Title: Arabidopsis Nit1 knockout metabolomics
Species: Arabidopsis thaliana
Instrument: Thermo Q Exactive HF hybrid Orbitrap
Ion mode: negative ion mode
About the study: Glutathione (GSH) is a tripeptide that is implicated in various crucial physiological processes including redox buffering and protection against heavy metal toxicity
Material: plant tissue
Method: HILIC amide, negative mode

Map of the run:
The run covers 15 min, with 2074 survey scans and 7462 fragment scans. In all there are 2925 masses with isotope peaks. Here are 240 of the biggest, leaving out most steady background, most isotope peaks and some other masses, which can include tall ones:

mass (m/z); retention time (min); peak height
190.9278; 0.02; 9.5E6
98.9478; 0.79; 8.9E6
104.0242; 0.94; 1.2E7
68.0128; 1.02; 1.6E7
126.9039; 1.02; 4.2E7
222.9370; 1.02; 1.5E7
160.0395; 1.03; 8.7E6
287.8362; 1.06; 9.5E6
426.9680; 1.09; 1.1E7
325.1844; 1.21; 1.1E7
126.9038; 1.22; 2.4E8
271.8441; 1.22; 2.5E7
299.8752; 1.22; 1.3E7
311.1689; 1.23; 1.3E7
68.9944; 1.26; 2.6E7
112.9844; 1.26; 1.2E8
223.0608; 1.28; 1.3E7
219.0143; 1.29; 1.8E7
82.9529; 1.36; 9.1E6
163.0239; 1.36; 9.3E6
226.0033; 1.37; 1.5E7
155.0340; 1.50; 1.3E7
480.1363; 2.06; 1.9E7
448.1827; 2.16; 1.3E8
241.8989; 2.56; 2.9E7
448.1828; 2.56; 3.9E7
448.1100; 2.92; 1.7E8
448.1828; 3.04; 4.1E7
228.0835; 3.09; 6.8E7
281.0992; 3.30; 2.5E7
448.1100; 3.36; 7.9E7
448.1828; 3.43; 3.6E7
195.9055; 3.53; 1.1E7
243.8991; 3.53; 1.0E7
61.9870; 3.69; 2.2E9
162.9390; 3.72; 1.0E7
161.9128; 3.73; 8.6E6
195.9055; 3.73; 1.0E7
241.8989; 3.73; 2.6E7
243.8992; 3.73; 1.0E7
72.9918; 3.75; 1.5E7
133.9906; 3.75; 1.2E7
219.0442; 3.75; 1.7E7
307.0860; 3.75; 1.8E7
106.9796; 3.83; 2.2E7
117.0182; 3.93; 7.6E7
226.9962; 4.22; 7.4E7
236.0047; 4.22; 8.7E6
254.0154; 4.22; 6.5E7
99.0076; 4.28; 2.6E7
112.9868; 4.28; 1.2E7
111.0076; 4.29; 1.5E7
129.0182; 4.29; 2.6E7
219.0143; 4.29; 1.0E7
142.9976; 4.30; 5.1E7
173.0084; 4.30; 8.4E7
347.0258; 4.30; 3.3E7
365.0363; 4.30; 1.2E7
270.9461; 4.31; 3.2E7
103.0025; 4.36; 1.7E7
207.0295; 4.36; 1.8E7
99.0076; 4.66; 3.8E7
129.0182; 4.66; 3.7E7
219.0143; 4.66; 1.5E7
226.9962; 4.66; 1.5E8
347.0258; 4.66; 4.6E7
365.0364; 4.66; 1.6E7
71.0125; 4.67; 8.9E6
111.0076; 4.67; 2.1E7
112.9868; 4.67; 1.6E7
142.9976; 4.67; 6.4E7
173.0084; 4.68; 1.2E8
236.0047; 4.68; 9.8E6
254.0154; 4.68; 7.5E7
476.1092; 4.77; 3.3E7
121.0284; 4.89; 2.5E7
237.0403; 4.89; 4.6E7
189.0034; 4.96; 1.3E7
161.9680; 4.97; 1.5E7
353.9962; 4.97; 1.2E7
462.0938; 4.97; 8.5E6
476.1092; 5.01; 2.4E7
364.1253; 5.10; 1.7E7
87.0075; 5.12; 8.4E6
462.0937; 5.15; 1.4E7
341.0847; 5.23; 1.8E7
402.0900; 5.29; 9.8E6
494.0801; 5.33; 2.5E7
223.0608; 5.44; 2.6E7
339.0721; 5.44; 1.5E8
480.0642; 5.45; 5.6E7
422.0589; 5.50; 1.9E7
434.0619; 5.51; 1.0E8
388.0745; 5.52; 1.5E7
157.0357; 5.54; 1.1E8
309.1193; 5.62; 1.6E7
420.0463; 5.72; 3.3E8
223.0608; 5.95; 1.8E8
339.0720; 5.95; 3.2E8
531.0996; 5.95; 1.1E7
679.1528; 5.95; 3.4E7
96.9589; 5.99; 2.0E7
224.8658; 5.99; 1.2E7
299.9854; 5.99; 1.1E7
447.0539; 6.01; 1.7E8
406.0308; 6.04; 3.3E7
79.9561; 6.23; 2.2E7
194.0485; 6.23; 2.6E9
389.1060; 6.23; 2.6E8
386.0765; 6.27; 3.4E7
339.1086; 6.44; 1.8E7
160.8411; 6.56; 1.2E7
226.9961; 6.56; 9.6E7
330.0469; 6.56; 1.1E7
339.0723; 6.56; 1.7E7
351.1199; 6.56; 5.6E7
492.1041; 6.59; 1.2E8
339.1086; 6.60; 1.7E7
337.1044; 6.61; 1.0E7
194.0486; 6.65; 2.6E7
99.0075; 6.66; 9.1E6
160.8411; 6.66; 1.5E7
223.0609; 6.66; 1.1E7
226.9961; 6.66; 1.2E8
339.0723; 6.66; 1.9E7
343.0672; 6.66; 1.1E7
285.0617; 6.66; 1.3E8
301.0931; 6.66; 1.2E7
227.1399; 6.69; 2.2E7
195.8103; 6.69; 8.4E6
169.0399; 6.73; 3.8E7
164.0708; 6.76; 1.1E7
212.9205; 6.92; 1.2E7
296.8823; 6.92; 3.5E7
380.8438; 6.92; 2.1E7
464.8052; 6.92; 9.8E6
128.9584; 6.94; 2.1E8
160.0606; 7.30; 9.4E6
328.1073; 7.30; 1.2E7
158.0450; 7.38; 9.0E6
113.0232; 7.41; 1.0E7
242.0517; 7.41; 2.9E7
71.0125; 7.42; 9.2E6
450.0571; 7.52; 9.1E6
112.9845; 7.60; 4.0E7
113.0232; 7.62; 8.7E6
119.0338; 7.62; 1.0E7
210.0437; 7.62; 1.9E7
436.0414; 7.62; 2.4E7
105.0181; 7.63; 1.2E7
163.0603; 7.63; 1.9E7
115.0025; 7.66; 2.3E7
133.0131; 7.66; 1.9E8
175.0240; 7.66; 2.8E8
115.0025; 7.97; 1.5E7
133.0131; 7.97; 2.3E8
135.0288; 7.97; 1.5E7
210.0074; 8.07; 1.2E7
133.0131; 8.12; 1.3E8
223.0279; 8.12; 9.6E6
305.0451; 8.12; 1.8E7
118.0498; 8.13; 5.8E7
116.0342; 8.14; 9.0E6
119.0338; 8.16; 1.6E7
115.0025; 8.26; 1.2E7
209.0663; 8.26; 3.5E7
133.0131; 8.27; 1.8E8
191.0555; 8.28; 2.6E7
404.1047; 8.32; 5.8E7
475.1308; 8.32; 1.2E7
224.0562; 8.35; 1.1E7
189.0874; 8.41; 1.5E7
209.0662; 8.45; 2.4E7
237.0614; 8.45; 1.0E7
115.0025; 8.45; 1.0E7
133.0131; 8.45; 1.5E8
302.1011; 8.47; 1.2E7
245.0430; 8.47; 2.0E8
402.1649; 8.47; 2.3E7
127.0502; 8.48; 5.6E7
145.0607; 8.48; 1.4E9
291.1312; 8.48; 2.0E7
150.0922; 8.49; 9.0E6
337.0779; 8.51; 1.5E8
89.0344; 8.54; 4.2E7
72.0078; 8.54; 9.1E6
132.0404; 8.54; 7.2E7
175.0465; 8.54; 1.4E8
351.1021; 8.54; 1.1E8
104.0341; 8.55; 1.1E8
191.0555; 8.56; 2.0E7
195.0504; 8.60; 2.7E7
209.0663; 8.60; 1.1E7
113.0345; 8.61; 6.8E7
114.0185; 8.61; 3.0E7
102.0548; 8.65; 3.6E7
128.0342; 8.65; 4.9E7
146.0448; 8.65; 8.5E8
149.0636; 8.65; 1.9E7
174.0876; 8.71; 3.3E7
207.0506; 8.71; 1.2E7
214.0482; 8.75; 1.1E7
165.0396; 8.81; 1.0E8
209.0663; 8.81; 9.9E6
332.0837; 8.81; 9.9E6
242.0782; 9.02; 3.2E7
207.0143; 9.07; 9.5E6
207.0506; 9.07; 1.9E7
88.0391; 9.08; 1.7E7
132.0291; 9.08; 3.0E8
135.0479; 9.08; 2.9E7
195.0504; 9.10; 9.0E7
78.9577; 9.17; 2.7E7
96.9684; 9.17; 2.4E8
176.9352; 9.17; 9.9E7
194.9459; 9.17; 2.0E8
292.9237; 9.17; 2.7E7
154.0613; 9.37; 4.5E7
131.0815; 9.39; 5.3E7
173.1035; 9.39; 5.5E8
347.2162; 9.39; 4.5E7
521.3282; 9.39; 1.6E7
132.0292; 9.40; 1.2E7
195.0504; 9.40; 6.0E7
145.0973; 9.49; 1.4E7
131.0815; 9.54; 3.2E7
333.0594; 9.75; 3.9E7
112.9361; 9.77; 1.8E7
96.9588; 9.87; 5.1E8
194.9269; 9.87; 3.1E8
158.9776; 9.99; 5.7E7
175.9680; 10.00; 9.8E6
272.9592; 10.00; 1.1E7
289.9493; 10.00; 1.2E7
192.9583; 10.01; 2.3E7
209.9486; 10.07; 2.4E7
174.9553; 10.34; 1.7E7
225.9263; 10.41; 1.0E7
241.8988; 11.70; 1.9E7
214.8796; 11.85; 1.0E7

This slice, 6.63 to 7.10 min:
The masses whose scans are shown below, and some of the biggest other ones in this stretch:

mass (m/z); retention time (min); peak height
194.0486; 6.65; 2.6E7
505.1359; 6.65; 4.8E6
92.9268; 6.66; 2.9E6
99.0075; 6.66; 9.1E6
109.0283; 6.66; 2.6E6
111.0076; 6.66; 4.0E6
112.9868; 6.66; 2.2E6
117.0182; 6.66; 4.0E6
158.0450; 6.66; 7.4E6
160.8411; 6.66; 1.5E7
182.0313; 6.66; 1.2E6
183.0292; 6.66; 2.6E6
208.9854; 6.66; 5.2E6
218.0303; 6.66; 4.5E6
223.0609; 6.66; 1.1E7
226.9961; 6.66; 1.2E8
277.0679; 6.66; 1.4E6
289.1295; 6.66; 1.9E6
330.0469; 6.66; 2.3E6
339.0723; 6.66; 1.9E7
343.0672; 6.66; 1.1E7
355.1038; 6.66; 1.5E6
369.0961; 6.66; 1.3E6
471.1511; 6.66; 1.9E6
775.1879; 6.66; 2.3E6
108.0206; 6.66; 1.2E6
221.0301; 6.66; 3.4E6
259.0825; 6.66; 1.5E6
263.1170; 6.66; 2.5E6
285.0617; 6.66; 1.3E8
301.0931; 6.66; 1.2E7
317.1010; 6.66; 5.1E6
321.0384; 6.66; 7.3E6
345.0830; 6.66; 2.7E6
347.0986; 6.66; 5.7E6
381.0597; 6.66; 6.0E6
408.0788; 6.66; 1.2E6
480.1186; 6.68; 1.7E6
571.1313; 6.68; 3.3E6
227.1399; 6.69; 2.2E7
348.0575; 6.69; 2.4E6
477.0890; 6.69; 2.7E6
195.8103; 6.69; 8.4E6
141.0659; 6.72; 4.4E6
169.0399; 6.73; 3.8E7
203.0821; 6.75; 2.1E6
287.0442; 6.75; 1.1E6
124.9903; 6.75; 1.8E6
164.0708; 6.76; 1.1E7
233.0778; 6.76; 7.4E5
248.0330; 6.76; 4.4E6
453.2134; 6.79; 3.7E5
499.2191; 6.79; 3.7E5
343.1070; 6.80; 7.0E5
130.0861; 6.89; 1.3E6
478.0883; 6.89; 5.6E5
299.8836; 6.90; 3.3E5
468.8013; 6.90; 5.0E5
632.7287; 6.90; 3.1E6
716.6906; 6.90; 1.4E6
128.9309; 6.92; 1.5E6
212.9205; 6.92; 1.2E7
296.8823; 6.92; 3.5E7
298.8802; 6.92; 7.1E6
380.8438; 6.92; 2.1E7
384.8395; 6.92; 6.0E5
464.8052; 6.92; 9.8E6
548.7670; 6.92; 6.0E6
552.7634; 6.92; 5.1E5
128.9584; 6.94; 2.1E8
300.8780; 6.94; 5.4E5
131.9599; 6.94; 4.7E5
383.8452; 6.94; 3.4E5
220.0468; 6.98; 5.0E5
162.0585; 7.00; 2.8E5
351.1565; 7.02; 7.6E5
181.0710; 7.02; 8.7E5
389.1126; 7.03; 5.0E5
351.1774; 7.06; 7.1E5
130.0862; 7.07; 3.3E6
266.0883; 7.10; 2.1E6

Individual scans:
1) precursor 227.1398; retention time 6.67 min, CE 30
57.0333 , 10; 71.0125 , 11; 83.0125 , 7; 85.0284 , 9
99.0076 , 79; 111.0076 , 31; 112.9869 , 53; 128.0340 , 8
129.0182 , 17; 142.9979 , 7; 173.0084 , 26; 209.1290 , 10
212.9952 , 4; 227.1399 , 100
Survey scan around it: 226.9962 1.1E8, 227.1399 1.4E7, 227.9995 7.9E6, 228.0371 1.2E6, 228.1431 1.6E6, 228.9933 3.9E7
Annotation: Ion formula C11H19N2O3-; adduct and structure open.
Fragment ions:
  57.0333 = C3H5O-
  71.0125 = C3H3O2-
  83.0125 = C4H3O2-
  85.0284 = C4H5O2-
  99.0076 = C4H3O3-
  111.0076 = C5H3O3-
  128.0340 = C5H6NO3- (loss of C6H13N)
  209.1290 = C11H17N2O2- (loss of H2O)
  227.1399 = C11H19N2O3- precursor

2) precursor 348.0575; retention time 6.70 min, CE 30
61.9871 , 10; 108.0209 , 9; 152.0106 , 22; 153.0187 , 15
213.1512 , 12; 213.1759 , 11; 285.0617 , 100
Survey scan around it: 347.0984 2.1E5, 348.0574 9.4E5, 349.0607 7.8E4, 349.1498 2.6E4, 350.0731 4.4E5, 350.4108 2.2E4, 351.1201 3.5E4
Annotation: Not annotated.

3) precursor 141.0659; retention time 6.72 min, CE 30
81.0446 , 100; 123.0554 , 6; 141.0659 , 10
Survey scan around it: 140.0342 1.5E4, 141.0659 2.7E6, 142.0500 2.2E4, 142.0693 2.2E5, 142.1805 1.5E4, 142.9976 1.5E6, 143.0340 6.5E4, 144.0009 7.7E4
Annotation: Ion formula C6H9N2O2-; adduct and structure open.
Fragment ions:
  81.0446 = C4H5N2- (loss of C2H4O2)
  123.0554 = C6H7N2O- (loss of H2O)
  141.0659 = C6H9N2O2- precursor

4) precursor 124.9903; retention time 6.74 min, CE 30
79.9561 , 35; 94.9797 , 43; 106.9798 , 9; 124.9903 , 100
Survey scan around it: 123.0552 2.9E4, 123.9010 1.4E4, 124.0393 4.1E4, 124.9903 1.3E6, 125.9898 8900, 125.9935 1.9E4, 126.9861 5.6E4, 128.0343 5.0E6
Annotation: Likely inorganic or metal-containing ion.

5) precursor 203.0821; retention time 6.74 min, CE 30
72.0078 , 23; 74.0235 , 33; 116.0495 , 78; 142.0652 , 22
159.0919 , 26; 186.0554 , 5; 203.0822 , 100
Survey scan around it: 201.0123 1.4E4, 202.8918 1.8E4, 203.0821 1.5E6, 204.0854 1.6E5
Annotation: Level 2: Tryptophan | C11H12N2O2 | [M-H]- | C(c1c[nH]c2ccccc12)C(N)C(=O)O Isomers are not excluded. Belongs to Indoles and derivatives.
Fragment ions:
  72.0078 = C2H2NO2-
  74.0235 = C2H4NO2- glycinate
  116.0495 = C8H6N- (loss of C3H5NO2)
  142.0652 = C10H8N- (loss of CH3NO2)
  159.0919 = C10H11N2- (loss of CO2)
  186.0554 = C11H8NO2- (loss of NH3)
  203.0822 = C11H11N2O2- precursor

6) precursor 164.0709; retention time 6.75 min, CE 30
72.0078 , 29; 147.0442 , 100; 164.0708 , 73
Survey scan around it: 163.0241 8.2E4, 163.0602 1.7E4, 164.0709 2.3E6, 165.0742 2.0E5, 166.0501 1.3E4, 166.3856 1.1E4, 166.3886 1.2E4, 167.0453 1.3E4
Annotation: Best structure, with high confidence: Phenylalanine, NC(Cc1ccccc1)C(=O)O (C9H11NO2, [M-H]-).
Possible structures for C9H11NO2 [M-H]- (probability):
  Phenylalanine, NC(Cc1ccccc1)C(=O)O (0.97)
  other (0.03)
Fragment ions:
  72.0078 = C2H2NO2- (loss of C7H8)
  147.0442 = C9H7O2- (loss of NH3)
  164.0708 = C9H10NO2- precursor

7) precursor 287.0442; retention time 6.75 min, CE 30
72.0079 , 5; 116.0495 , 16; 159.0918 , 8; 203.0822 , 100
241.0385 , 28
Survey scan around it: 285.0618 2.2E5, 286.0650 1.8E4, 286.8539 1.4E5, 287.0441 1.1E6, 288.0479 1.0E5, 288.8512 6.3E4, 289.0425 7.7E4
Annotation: Ranked ion formulas (unconfirmed): C11H12ClN2O5- 0.31. Neutral losses: CH2O2 to 241.0385. Small ions: 116.0495 C8H6N-.

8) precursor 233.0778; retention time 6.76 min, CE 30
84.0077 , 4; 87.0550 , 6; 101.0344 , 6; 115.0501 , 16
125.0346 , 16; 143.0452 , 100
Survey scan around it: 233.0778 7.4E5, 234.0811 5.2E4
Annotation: Tentatively O=CNCC(=O)NC1OC(CO)C(O)C1O (C8H14N2O6, [M-H]-).
Possible structures for C8H14N2O6 [M-H]- (probability):
  O=CNCC(=O)NC1OC(CO)C(O)C1O (0.54)
  NC(=O)CN(C=O)C1OC(CO)C(O)C1O (0.03)
  O=CNCC(=O)NC1OCC(O)C(O)C1O (in silico) (0.03)
  other (0.40)
Fragment ions:
  84.0077 = C3H2NO2-
  87.0550 = C3H7N2O-
  101.0344 = C3H5N2O2-
  115.0501 = C4H7N2O2-
  125.0346 = C5H5N2O2-
  143.0452 = C5H7N2O3- (loss of C3H6O3)

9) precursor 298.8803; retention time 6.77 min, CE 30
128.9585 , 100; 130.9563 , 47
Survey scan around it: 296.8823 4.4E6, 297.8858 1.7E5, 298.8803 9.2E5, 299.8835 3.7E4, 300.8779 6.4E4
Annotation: Likely inorganic or metal-containing ion.

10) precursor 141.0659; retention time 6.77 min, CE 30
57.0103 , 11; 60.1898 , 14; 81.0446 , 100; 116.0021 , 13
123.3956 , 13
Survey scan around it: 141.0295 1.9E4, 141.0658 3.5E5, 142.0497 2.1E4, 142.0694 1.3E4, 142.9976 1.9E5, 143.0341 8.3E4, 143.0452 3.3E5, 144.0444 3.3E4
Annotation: Best ion formula, uncertain: C6H9N2O2-.
Fragment ions:
  81.0446 = C4H5N2- (loss of C2H4O2)

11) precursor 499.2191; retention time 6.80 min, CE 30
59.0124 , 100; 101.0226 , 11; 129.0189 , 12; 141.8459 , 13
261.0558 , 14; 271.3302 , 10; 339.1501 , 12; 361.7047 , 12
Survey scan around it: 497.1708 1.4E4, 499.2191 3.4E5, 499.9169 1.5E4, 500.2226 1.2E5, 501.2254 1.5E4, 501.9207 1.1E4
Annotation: Best ion formula, uncertain: C24H35O11-. This ion alone may not settle the call.
Fragment ions:
  59.0124 = C2H3O2-
  101.0226 = C4H5O3-
  129.0189 = C5H5O4-

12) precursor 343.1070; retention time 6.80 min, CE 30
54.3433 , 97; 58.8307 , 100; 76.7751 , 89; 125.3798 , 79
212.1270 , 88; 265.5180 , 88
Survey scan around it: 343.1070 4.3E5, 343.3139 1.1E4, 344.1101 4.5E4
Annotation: Best ion formula, uncertain: C12H23O9S-. A better scan would help confirm this. Much of the strong signal is not assigned to this ion.

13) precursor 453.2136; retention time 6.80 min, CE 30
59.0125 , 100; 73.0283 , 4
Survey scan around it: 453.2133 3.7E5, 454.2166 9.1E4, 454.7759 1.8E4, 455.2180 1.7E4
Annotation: Best ion formula, uncertain: C23H33O9-.
Fragment ions:
  59.0125 = C2H3O2-
  73.0283 = C3H5O2-

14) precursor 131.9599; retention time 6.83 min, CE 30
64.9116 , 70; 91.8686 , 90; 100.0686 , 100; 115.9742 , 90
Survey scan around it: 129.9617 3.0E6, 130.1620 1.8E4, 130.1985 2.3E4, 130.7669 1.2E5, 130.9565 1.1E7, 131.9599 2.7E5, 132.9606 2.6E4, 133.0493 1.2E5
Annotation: Likely inorganic or metal-containing ion.

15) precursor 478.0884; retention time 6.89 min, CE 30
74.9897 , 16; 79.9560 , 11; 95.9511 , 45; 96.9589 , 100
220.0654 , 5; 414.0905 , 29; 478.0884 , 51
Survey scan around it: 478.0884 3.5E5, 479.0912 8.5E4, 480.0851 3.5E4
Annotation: [M-H]- of Glucoibarin (C15H29NO10S3); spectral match. C[S+]([O-])CCCCCCCC(=NOS(=O)(=O)O)SC1OC(CO)C(O)C(O)C1O.
Fragment ions:
  74.9897 = C2H3OS-
  96.9589 = HO4S- hydrogen sulfate
  478.0884 = C15H28NO10S3- precursor

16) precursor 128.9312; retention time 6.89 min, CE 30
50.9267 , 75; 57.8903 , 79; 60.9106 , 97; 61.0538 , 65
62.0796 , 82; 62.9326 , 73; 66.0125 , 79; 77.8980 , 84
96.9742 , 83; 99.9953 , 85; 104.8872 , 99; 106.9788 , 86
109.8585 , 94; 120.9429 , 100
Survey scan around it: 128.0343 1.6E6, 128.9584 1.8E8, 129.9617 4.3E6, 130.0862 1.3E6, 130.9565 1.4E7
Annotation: Likely inorganic or metal-containing ion. The spectrum may be mixed.

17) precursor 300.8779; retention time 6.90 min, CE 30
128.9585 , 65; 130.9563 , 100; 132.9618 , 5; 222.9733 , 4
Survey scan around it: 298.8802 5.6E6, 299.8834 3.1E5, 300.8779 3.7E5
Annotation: Likely inorganic or metal-containing ion. A better scan would help confirm this.

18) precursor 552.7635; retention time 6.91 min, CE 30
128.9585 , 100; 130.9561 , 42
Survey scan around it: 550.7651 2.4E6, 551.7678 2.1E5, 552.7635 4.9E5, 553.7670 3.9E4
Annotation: Likely inorganic or metal-containing ion.

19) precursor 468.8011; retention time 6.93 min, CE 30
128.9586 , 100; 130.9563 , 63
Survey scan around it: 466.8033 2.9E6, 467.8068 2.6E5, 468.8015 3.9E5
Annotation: Likely inorganic or metal-containing ion. A better scan would help confirm this.

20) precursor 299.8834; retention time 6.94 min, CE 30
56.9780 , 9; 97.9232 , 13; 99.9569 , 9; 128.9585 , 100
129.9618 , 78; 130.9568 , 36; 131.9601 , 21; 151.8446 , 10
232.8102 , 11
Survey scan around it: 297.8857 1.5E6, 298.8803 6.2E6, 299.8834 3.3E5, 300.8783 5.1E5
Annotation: Likely inorganic or metal-containing ion.

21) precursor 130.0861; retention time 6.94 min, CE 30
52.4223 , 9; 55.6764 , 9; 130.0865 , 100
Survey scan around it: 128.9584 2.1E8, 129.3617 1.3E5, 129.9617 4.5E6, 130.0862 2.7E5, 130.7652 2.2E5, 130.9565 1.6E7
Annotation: Ion formula C6H12NO2-; adduct and structure open. A better scan would help confirm this. The spectrum may be mixed.

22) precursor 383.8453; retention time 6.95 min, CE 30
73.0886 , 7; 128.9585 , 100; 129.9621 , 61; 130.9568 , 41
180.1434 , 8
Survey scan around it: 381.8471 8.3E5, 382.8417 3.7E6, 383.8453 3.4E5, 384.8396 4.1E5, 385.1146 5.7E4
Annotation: Likely inorganic or metal-containing ion.

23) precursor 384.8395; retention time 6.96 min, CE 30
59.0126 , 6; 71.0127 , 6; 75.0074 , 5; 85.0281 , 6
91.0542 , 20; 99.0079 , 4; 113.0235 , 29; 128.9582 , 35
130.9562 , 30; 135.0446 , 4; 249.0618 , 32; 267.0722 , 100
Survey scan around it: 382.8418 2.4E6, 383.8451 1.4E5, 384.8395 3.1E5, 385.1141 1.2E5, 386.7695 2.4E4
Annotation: Small ions: 113.0235 C5H5O3-, 75.0074 C2H3O3-, 71.0127 C3H3O2-, 59.0126 C2H3O2-. Often a marker: 113.0235 (hexuronic acid or hexose fragment); isomers are possible.

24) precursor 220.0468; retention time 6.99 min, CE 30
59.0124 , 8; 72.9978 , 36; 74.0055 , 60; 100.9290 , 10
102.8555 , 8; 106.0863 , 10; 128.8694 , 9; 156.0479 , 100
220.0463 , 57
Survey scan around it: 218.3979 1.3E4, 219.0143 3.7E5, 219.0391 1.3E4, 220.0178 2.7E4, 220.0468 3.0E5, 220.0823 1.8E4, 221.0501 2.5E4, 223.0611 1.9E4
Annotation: Best ion formula, uncertain: C8H14NO2S2-.
Fragment ions:
  59.0124 = C2H3O2-
  74.0055 = C2H4NS-
  106.0863 = C4H12NO2-
  156.0479 = C7H10NOS- (loss of CH4OS)
  220.0463 = C8H14NO2S2- precursor

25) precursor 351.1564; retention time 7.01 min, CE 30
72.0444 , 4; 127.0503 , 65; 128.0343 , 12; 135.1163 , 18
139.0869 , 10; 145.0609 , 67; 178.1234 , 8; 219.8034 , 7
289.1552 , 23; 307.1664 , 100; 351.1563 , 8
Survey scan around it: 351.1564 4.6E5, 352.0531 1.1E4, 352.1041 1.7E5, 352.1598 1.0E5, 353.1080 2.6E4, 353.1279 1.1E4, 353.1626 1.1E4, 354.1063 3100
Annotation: Ion C17H23N2O6-, likely [M-H]- of C17H24N2O6; structure open. Class: Carboxylic acids and derivatives.
Fragment ions:
  72.0444 = C3H6NO-
  127.0503 = C5H7N2O2-
  128.0343 = C5H6NO3-
  135.1163 = C10H15-
  139.0869 = C7H11N2O-
  145.0609 = C5H9N2O3-
  178.1234 = C11H16NO-
  289.1552 = C16H21N2O3- (loss of CH2O3)
  351.1563 = C17H23N2O6- precursor

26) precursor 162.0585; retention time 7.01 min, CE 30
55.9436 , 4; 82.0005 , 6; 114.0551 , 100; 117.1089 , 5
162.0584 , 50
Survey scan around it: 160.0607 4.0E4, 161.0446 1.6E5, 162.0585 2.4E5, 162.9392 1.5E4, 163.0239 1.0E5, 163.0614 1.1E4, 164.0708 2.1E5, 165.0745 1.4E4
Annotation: Best ion formula, uncertain: C6H10NO4-. The selected precursor is its M+2 isotope peak.

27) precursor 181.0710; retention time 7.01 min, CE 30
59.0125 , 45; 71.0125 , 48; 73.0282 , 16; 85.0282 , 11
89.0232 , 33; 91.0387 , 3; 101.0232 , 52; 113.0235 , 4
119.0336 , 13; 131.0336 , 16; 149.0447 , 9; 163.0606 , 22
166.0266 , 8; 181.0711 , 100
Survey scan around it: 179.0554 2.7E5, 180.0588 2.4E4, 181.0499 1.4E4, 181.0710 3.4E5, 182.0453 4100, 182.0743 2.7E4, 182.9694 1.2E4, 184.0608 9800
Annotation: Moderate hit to Mannitol, OCC(O)C(O)C(O)C(O)CO; C6H14O6 as [M-H]-. The formula is firmer than the structure. Isomers are not excluded. (Organooxygen compounds).
Fragment ions:
  59.0125 = C2H3O2-
  71.0125 = C3H3O2-
  73.0282 = C3H5O2-
  85.0282 = C4H5O2-
  89.0232 = C3H5O3- (loss of C3H8O3)
  101.0232 = C4H5O3-
  113.0235 = C5H5O3-
  119.0336 = C4H7O4- (loss of C2H6O2)
  131.0336 = C5H7O4-
  149.0447 = C5H9O5- (loss of CH4O)
  163.0606 = C6H11O5- (loss of H2O)
  181.0711 = C6H13O6- precursor

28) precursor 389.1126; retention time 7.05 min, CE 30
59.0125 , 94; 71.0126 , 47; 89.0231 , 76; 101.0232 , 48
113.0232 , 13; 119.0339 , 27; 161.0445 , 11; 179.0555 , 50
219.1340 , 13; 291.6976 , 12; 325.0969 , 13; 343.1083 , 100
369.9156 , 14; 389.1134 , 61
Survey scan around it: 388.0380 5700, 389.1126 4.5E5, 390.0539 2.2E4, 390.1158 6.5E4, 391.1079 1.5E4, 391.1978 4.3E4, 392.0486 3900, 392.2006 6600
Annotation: Ranked ion formulas (unconfirmed): C22H17N2O5- 0.26. Small ions: 113.0232 C5H5O3-, 89.0231 C3H5O3-, 71.0126 C3H3O2-, 59.0125 C2H3O2-. Often a marker: 89.0231 (lactate); isomers are possible.

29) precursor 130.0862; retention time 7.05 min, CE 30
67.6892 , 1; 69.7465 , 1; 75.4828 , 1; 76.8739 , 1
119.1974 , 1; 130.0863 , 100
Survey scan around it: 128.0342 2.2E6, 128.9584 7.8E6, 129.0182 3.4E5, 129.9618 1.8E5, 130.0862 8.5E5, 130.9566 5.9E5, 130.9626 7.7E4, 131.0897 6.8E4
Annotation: Ion formula C6H12NO2-; adduct and structure open. A better scan would help confirm this.

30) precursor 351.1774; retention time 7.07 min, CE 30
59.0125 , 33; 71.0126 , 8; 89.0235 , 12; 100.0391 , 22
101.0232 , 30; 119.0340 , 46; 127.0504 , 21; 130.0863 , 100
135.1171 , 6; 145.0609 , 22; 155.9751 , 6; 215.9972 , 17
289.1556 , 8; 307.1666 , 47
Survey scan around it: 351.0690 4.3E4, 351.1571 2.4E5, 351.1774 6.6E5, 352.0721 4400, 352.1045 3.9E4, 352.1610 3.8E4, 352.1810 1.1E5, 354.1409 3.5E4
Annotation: Small ions: 135.1171 C10H15-, 89.0235 C3H5O3-, 71.0126 C3H3O2-, 59.0125 C2H3O2-.

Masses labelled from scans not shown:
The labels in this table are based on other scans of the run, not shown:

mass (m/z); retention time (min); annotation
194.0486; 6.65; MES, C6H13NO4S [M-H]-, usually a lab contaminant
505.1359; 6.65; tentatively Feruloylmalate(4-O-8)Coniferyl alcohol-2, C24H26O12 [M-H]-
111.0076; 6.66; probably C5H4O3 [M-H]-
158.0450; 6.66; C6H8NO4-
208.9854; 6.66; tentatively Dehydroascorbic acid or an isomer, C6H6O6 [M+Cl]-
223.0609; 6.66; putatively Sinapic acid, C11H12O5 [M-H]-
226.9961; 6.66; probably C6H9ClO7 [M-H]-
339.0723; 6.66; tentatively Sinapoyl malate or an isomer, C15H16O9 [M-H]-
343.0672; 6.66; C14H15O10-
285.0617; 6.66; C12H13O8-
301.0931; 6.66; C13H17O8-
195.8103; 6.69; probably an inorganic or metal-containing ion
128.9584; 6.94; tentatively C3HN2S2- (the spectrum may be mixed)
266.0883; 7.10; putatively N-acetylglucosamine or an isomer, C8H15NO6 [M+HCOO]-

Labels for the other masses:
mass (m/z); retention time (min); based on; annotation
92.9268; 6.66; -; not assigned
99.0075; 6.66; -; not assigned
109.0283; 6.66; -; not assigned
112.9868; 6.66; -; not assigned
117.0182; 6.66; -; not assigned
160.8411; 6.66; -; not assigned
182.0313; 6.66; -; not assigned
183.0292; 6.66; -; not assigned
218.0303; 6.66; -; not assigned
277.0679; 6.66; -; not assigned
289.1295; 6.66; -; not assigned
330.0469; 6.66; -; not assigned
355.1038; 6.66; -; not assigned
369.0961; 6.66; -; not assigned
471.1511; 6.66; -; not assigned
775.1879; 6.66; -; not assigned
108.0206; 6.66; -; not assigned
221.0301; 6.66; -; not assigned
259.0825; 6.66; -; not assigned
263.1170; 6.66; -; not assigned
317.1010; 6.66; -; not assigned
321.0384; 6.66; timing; probably [M+Cl]- of the molecule that gives 285.0617 (C12H14O8)
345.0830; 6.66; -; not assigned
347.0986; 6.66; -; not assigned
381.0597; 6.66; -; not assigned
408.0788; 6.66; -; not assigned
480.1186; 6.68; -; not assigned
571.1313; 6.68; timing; probably [2M-H]- of the molecule that gives 285.0617 (C12H14O8)
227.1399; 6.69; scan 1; C11H19N2O3-
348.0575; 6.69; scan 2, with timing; probably [M+NO3]- of the molecule that gives 285.0617 (C12H14O8)
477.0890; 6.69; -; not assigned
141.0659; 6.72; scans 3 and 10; C6H9N2O2-
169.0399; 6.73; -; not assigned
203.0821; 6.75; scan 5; putatively Tryptophan, C11H12N2O2 [M-H]-
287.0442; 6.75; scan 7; not assigned
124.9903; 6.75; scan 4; probably an inorganic or metal-containing ion
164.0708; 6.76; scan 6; Phenylalanine, C9H11NO2 [M-H]-
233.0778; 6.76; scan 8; tentatively O=CNCC(=O)NC1OC(CO)C(O)C1O, C8H14N2O6 [M-H]-
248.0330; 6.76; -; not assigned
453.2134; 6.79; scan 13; tentatively C23H33O9-
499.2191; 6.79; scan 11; tentatively C24H35O11-
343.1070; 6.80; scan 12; tentatively C12H23O9S- (the spectrum may be mixed)
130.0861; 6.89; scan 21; probably C6H12NO2- (the spectrum may be mixed)
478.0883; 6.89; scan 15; putatively Glucoibarin, C15H29NO10S3 [M-H]-
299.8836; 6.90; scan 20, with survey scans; probably an isotope peak of 296.8823
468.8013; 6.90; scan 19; probably an inorganic or metal-containing ion
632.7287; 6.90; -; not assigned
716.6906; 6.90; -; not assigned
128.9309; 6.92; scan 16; probably an inorganic or metal-containing ion
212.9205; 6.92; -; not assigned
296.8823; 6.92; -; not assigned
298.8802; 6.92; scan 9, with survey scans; probably an isotope peak of 296.8823
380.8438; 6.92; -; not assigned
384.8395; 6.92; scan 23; not assigned
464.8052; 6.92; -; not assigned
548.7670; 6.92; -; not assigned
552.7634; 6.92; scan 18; probably an inorganic or metal-containing ion
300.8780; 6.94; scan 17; probably an inorganic or metal-containing ion
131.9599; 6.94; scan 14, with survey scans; probably an isotope peak of 128.9584
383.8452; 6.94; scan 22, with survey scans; probably an isotope peak of 380.8438
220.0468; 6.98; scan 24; tentatively C8H14NO2S2-
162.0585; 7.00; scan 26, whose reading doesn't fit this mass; not assigned
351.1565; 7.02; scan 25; probably C17H24N2O6 [M-H]-
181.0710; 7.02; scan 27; tentatively Mannitol or an isomer, C6H14O6 [M-H]-
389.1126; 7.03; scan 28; not assigned
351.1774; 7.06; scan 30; not assigned
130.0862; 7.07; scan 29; probably C6H12NO2-

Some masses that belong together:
- At 6.66 min, 4 masses probably come from one molecule, C12H14O8: 285.0617 [M-H]-, 321.0384 [M+Cl]-, 348.0575 [M+NO3]- and 571.1313 [2M-H]-.